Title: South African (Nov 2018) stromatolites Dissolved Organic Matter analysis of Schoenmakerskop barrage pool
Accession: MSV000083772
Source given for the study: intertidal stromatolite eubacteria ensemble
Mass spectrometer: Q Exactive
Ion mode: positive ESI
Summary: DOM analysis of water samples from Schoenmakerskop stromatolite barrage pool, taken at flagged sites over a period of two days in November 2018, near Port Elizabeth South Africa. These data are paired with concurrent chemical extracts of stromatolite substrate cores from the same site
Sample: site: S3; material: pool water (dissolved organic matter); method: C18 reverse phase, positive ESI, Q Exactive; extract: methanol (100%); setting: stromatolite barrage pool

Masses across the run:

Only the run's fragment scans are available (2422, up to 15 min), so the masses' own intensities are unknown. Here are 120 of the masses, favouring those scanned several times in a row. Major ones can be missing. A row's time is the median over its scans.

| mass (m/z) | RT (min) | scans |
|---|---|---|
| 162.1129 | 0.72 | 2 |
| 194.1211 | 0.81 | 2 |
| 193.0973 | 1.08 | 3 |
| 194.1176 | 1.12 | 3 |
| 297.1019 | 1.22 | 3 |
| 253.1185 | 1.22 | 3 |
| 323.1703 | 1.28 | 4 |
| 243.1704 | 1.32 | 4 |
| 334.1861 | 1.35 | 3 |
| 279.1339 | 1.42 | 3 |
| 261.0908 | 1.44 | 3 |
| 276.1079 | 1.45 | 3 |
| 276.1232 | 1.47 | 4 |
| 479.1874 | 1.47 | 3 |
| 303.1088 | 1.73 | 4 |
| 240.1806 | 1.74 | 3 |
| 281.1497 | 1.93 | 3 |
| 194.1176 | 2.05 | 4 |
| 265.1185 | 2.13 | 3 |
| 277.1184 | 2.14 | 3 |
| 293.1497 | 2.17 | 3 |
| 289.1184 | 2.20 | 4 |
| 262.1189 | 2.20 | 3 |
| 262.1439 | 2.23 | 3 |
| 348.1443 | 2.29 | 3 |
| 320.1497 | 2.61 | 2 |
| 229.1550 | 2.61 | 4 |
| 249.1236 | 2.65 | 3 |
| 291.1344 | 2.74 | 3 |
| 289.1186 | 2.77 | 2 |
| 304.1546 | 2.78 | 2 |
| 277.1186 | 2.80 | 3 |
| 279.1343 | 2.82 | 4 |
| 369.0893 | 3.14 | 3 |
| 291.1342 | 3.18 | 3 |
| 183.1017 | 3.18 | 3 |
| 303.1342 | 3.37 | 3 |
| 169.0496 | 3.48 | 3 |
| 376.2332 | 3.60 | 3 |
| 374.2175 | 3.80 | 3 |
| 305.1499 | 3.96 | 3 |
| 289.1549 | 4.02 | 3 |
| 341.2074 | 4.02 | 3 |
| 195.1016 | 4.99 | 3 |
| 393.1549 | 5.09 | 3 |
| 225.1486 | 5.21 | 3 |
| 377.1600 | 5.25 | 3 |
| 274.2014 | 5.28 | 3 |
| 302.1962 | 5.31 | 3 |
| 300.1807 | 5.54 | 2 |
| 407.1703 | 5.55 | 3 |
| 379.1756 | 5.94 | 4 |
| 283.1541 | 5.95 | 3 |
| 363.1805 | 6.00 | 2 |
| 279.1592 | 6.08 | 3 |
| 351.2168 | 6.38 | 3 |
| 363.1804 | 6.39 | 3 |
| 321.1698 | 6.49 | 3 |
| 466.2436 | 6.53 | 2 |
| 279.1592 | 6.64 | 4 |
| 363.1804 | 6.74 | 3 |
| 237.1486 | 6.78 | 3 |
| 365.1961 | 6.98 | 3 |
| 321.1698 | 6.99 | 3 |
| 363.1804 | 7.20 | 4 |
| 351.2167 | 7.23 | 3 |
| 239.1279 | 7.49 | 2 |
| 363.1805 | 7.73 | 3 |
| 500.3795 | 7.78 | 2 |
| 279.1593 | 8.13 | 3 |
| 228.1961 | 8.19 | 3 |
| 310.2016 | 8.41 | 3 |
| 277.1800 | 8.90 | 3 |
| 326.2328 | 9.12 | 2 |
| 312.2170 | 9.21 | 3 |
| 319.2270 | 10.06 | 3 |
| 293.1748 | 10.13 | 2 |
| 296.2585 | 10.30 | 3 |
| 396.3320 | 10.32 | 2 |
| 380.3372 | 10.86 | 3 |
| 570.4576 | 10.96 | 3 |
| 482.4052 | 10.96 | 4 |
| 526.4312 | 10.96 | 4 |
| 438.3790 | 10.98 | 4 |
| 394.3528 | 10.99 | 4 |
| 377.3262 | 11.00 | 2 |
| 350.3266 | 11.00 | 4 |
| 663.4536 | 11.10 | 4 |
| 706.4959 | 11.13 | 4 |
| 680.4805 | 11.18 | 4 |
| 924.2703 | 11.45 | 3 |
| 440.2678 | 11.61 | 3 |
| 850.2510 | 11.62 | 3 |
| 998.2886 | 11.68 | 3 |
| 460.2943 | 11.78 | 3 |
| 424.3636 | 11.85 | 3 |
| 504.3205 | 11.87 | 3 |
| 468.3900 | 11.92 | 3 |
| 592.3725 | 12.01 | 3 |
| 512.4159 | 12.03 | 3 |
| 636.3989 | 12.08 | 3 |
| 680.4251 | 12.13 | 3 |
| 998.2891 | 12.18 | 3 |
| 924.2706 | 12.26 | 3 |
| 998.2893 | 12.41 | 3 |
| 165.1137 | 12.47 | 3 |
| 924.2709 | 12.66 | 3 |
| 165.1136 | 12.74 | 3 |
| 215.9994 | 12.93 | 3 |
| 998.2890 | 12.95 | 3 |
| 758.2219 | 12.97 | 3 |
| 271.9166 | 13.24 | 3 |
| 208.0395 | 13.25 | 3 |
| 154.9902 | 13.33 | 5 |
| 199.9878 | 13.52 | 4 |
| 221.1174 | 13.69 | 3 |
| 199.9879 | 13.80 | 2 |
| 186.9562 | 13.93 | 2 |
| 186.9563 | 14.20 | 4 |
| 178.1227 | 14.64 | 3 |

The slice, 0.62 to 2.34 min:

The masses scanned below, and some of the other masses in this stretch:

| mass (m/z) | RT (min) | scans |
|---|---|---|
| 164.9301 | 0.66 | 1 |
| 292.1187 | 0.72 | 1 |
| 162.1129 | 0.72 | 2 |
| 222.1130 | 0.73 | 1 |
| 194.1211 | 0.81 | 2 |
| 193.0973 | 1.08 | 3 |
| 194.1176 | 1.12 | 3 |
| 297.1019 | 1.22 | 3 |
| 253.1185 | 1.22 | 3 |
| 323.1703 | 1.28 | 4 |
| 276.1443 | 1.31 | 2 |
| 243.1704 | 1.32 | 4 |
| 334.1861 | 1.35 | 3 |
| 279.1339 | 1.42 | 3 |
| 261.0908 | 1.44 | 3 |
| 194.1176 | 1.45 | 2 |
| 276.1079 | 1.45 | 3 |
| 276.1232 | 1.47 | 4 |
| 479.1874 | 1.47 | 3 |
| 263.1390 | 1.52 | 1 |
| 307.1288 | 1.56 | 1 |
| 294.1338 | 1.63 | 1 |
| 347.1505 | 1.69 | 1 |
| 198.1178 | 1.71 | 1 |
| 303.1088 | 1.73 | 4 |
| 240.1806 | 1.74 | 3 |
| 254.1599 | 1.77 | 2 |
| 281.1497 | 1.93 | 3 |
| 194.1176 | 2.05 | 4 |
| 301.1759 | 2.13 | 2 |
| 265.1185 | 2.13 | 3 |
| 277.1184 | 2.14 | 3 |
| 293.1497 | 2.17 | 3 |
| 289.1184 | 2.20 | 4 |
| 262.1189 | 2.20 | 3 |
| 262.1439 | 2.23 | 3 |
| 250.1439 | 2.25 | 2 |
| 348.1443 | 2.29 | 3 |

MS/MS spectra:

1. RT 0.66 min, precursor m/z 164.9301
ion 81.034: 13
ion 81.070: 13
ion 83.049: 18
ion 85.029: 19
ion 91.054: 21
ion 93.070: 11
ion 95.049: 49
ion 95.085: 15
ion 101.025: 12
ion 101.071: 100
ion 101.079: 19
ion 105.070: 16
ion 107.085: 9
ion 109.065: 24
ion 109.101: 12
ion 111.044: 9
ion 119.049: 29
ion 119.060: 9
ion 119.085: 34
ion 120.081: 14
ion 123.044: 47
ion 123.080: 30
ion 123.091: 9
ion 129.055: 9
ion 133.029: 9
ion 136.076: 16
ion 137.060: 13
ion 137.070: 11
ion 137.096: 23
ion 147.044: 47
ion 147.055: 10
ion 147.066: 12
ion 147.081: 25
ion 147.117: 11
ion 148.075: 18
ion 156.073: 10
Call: No annotation.

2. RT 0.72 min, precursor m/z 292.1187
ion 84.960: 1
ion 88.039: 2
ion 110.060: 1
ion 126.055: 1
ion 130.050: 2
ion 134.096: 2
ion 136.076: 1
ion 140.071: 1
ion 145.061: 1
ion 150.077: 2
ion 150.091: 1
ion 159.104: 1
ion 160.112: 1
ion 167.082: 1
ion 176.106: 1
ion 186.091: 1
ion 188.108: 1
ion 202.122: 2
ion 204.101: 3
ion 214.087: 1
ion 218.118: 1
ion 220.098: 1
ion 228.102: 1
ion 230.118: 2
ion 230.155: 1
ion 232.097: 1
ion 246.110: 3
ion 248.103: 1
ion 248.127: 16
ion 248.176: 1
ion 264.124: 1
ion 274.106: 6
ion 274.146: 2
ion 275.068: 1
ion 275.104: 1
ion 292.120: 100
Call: Low-mass fragments fit 160.112 C11H14N+, 150.077 C6H8N5+, 140.071 C7H10NO2+, 136.076 C8H10NO+, 134.096 C9H12N+, 130.050 C5H8NO3+, 126.055 C6H8NO2+, 110.060 C6H8NO+, 88.039 C3H6NO2+.

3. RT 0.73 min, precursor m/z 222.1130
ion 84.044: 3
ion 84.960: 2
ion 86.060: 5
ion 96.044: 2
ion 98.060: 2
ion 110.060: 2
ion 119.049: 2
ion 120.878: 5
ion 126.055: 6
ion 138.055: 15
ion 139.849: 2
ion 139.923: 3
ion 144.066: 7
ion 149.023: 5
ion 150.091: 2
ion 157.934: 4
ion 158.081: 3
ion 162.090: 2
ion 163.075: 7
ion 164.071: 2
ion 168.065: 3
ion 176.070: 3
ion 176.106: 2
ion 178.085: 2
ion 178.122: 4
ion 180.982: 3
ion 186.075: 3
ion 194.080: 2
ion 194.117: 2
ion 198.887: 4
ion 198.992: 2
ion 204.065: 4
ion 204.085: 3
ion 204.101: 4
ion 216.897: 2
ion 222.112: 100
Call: Best ion formula, uncertain: C12H16NO3+. Estimated probability 0.81.
Peak assignments:
  222.112 C12H16NO3+ (precursor)
  194.117 C11H16NO2+ loss of CO
  194.080 C10H12NO3+ loss of C2H4
  178.122 C11H16NO+ loss of CO2
  178.085 C10H12NO2+ loss of C2H4O
  176.106 C11H14NO+ loss of CH2O2
  176.070 C10H10NO2+ loss of C2H6O
  168.065 C8H10NO3+ loss of C4H6
  164.071 C9H10NO2+ loss of C3H6O
  163.075 C10H11O2+ loss of C2H5NO
  158.081 C7H12NO3+ loss of C5H4
  150.091 C9H12NO+ loss of C3H4O2
  149.023 C8H5O3+ loss of C4H11N
  144.066 C6H10NO3+ loss of C6H6
  138.055 C7H8NO2+ loss of C5H8O
  126.055 C6H8NO2+ loss of C6H8O
  119.049 C8H7O+
  110.060 C6H8NO+
  98.060 C5H8NO+
  96.044 C5H6NO+
  86.060 C4H8NO+
  84.044 C4H6NO+

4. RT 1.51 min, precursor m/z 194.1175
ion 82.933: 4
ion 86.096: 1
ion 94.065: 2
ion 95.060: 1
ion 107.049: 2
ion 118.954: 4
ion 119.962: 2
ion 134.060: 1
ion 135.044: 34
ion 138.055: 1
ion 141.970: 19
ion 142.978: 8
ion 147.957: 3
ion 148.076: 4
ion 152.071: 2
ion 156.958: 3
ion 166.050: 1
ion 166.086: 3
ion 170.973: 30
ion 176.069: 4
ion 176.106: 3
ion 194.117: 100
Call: Composition C11H16NO2+; not identified further. A better scan would help confirm this.

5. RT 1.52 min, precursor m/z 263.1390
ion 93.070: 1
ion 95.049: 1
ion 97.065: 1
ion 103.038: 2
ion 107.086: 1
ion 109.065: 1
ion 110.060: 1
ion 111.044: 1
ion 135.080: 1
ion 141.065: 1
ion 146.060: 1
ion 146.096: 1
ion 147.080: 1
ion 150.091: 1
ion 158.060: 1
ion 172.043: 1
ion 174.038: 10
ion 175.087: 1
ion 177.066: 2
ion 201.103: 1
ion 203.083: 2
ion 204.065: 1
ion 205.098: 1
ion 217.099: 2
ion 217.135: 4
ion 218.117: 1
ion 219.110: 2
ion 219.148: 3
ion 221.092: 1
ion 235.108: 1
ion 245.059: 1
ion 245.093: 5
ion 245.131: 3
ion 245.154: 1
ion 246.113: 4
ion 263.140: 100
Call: Best ion formula, uncertain: C14H19N2O3+.

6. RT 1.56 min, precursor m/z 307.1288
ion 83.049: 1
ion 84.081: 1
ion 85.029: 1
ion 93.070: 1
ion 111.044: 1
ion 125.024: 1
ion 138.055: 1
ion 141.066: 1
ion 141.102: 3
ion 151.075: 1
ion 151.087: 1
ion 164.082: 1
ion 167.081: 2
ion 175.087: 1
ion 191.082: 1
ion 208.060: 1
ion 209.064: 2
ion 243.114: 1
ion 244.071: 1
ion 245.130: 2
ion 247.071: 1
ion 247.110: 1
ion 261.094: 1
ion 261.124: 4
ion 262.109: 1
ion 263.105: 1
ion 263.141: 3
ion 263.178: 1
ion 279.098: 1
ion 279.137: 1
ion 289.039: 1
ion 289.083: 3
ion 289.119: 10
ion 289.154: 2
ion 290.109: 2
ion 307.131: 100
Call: Precursor loses C5H8O4 to 175.087. Low-mass fragments fit 167.081 C8H11N2O2+, 151.087 C8H11N2O+, 151.075 C9H11O2+, 141.102 C7H13N2O+, 141.066 C6H9N2O2+, 138.055 C7H8NO2+, 125.024 C6H5O3+, 111.044 C6H7O2+, 93.070 C7H9+, 85.029 C4H5O2+, 84.081 C5H10N+, 83.049 C5H7O+.

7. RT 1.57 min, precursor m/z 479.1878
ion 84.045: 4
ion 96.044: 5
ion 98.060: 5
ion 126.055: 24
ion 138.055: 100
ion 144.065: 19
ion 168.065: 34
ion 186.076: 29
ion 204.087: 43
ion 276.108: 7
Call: [M+H-H2O]+ of C19H32N2O13; probably (NAG)(NAM)-None, CC(=O)NC1C(OC2C(CO)OC(O)C(NC(C)=O)C2OC(C)C(=O)O)OC(CO)C(O)C1O or a near isomer. Estimated probability 0.82. Class: Organooxygen compounds.
Peak assignments:
  276.108 C11H18NO7+
  204.087 C8H14NO5+
  186.076 C8H12NO4+
  168.065 C8H10NO3+
  144.065 C6H10NO3+
  138.055 C7H8NO2+
  126.055 C6H8NO2+
  98.060 C5H8NO+
  96.044 C5H6NO+
  84.045 C4H6NO+
Candidates, with the chance of each:
  (NAG)(NAM)-None, CC(=O)NC1C(OC2C(CO)OC(O)C(NC(C)=O)C2OC(C)C(=O)O)OC(CO)C(O)C1O as [M+H-H2O]+: 48%
  (NAG)(anNAM)-None, CC(=O)NC1C(OC2C3COC(O3)C(NC(C)=O)C2OC(C)C(=O)O)OC(CO)C(O)C1O as [M+H]+: 7%
  beta-MurNAc-(1->4)-GlcpNAc, CC(=O)NC1C(O)OC(CO)C(OC2OC(CO)C(O)C(OC(C)C(=O)O)C2NC(C)=O)C1O as [M+H-H2O]+: 7%
  CC(=O)NC1C(OC(=O)C(C)OC2C(O)C(CO)OC(O)C2NC(C)=O)OC(CO)C(O)C1O as [M+H-H2O]+: 3%
  not listed: 35%

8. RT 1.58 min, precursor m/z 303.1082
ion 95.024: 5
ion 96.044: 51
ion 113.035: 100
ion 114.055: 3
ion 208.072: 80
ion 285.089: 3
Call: Low-mass fragments fit 113.035 C4H5N2O2+, 96.044 C5H6NO+. Candidate ion formulas, none certain: C14H15N4O4+ 0.17.

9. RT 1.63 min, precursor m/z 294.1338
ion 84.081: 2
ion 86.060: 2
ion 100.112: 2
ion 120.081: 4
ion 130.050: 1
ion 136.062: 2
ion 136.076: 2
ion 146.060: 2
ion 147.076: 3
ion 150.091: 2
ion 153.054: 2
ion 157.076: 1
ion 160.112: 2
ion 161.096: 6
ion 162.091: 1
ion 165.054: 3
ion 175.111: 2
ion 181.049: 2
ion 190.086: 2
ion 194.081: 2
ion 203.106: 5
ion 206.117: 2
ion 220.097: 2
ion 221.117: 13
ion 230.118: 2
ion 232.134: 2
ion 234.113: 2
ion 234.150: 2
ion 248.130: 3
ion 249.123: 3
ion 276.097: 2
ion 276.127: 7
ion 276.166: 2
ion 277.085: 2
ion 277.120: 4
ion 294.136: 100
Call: Precursor loses C2H4O2 to 234.113, CH2O2 + H2O to 230.118, C5H8O4 to 162.091. Low-mass fragments fit 162.091 C10H12NO+, 160.112 C11H14N+, 157.076 C10H9N2+, 153.054 C8H9O3+, 150.091 C9H12NO+, 147.076 C5H11N2O3+, 136.076 C8H10NO+, 136.062 C5H6N5+, 130.050 C5H8NO3+, 120.081 C8H10N+, 100.112 C6H14N+, 86.060 C4H8NO+, 84.081 C5H10N+. Commonly read as 136.076 (tyrosine immonium), 136.062 (protonated adenine), 120.081 (phenylalanine immonium), though other structures fit.

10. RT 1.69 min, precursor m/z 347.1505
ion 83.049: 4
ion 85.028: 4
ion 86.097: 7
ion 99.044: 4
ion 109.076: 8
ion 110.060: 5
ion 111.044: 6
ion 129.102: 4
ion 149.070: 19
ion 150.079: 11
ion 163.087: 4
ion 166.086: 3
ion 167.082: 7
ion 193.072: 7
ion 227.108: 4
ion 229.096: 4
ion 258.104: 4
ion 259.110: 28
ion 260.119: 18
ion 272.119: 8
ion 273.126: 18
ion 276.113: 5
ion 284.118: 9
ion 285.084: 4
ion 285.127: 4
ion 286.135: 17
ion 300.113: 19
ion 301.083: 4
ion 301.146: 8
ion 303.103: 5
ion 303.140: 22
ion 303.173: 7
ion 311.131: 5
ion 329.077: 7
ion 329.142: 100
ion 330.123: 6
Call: Low-mass fragments fit 167.082 C8H11N2O2+, 111.044 C6H7O2+, 109.076 C6H9N2+, 86.097 C5H12N+.

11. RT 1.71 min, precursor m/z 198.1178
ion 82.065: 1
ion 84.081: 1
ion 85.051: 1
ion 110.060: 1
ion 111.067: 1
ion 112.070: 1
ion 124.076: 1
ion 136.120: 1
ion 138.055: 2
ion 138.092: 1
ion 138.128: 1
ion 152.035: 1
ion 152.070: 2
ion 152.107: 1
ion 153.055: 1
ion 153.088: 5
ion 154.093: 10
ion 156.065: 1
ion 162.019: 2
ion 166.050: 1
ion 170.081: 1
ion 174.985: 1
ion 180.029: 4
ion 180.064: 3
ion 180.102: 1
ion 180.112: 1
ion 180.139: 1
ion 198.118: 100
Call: Low-mass fragments fit 138.128 C9H16N+.

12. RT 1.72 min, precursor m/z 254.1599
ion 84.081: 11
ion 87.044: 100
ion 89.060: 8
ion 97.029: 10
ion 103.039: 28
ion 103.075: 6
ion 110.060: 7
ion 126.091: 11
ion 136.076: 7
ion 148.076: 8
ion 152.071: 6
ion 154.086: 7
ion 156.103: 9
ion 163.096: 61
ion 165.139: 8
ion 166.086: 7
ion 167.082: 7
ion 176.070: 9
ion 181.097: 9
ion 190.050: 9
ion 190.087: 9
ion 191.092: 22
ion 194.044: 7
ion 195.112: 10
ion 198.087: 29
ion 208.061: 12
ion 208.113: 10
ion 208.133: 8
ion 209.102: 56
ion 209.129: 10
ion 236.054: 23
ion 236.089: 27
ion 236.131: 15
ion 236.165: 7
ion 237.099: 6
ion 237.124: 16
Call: Precursor loses C2H7N to 209.102, C3H9NO2 to 163.096. Low-mass fragments fit 167.082 C8H11N2O2+, 163.096 C7H15O4+, 103.075 C5H11O2+, 89.060 C4H9O2+. Candidate ion formulas, none certain: C10H24NO6+ 0.27.

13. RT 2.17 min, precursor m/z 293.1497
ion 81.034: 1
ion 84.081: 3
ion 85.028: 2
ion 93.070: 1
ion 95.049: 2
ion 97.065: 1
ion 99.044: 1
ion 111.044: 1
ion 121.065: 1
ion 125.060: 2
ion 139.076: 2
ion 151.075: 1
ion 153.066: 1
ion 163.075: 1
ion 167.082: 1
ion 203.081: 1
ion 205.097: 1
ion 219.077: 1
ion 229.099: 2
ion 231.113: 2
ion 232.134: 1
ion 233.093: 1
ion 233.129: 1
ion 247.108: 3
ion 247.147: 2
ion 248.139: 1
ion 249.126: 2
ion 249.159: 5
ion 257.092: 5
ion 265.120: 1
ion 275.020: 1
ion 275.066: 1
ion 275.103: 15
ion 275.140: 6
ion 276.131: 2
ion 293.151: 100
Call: Precursor loses H2O to 275.140, CO2 to 249.159, C2H6O to 247.108. Low-mass fragments fit 167.082 C8H11N2O2+, 153.066 C7H9N2O2+, 151.075 C9H11O2+, 139.076 C8H11O2+, 125.060 C7H9O2+, 121.065 C8H9O+, 111.044 C6H7O2+, 99.044 C5H7O2+, 97.065 C6H9O+, 95.049 C6H7O+, 93.070 C7H9+, 85.028 C4H5O2+, 84.081 C5H10N+, 81.034 C5H5O+. Commonly read as 84.081 (lysine or pipecolate immonium), though other structures fit.

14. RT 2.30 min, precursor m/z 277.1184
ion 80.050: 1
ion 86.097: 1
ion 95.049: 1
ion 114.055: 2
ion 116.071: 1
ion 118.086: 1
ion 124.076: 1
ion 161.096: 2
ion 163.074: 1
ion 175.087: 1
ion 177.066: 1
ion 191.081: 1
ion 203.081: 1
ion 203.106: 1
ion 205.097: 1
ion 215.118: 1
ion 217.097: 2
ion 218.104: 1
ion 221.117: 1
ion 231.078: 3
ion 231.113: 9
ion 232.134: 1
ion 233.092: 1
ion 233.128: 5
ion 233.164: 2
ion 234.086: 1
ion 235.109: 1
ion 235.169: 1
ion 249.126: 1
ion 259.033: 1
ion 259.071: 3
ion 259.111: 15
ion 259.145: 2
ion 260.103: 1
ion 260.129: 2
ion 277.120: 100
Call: Composition C14H17N2O4+; not identified further. A better scan would help confirm this.

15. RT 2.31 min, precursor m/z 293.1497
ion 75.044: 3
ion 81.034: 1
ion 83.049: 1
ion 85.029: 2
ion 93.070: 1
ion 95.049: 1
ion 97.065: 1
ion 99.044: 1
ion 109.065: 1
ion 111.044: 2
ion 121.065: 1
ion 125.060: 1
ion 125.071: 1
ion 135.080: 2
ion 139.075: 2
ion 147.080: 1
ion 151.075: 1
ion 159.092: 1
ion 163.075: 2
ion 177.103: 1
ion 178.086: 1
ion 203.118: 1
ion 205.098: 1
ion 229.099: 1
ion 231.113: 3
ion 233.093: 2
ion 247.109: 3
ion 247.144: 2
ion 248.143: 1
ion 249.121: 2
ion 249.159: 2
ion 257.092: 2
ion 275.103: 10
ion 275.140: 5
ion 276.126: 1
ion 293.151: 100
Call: Likely formula C15H20N2O4 ([M+H]+, ion C15H21N2O4+). Estimated probability 0.81.
Peak assignments:
  293.151 C15H21N2O4+ (precursor)
  275.140 C15H19N2O3+ loss of H2O
  249.159 C14H21N2O2+ loss of CO2
  247.144 C14H19N2O2+ loss of CH2O2
  231.113 C13H15N2O2+ loss of C2H6O2
  205.098 C11H13N2O2+ loss of C4H8O2
  203.118 C12H15N2O+ loss of C3H6O3
  178.086 C10H12NO2+
  177.103 C10H13N2O+
  163.075 C10H11O2+
  159.092 C10H11N2+
  151.075 C9H11O2+
  147.080 C10H11O+
  139.075 C8H11O2+
  135.080 C9H11O+
  125.071 C6H9N2O+
  125.060 C7H9O2+
  121.065 C8H9O+
  111.044 C6H7O2+
  109.065 C7H9O+
  99.044 C5H7O2+
  97.065 C6H9O+
  95.049 C6H7O+
  93.070 C7H9+
  85.029 C4H5O2+
  83.049 C5H7O+
  81.034 C5H5O+
  75.044 C3H7O2+

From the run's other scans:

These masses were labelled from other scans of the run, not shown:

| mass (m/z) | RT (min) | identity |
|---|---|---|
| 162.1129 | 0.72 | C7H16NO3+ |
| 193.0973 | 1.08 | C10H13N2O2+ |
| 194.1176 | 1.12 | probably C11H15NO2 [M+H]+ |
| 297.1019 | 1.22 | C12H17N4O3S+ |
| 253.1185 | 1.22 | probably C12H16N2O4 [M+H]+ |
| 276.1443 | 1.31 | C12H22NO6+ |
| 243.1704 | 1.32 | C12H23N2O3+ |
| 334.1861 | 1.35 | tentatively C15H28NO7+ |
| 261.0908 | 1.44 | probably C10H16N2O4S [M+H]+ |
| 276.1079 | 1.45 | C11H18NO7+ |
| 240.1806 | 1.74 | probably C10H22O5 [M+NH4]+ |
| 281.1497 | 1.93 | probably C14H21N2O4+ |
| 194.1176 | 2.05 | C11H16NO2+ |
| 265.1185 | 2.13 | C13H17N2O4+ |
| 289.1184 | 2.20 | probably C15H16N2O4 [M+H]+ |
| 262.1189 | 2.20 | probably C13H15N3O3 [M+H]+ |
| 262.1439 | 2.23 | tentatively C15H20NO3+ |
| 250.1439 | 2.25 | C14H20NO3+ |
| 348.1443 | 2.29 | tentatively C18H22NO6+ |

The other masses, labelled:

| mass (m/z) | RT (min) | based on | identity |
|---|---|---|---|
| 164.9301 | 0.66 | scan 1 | unknown |
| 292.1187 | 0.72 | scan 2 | unknown |
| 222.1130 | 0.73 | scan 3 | tentatively C12H16NO3+ |
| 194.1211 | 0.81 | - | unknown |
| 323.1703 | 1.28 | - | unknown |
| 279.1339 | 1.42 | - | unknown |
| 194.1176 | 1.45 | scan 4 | probably C11H16NO2+ |
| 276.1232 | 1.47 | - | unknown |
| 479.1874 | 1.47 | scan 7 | likely (NAG)(NAM)-None or an isomer, C19H32N2O13 [M+H-H2O]+ |
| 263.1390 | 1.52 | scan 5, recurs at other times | tentatively C14H19N2O3+ (perhaps background, or a peak's tail) |
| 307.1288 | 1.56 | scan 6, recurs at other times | unknown (perhaps background, or a peak's tail) |
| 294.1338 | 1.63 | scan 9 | unknown |
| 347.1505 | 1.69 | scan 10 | unknown |
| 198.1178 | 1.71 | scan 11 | unknown |
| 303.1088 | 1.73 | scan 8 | unknown |
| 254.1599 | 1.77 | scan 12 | unknown |
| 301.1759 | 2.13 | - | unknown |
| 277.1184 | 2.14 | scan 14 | probably C14H17N2O4+ |
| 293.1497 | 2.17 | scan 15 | probably C15H20N2O4 [M+H]+ |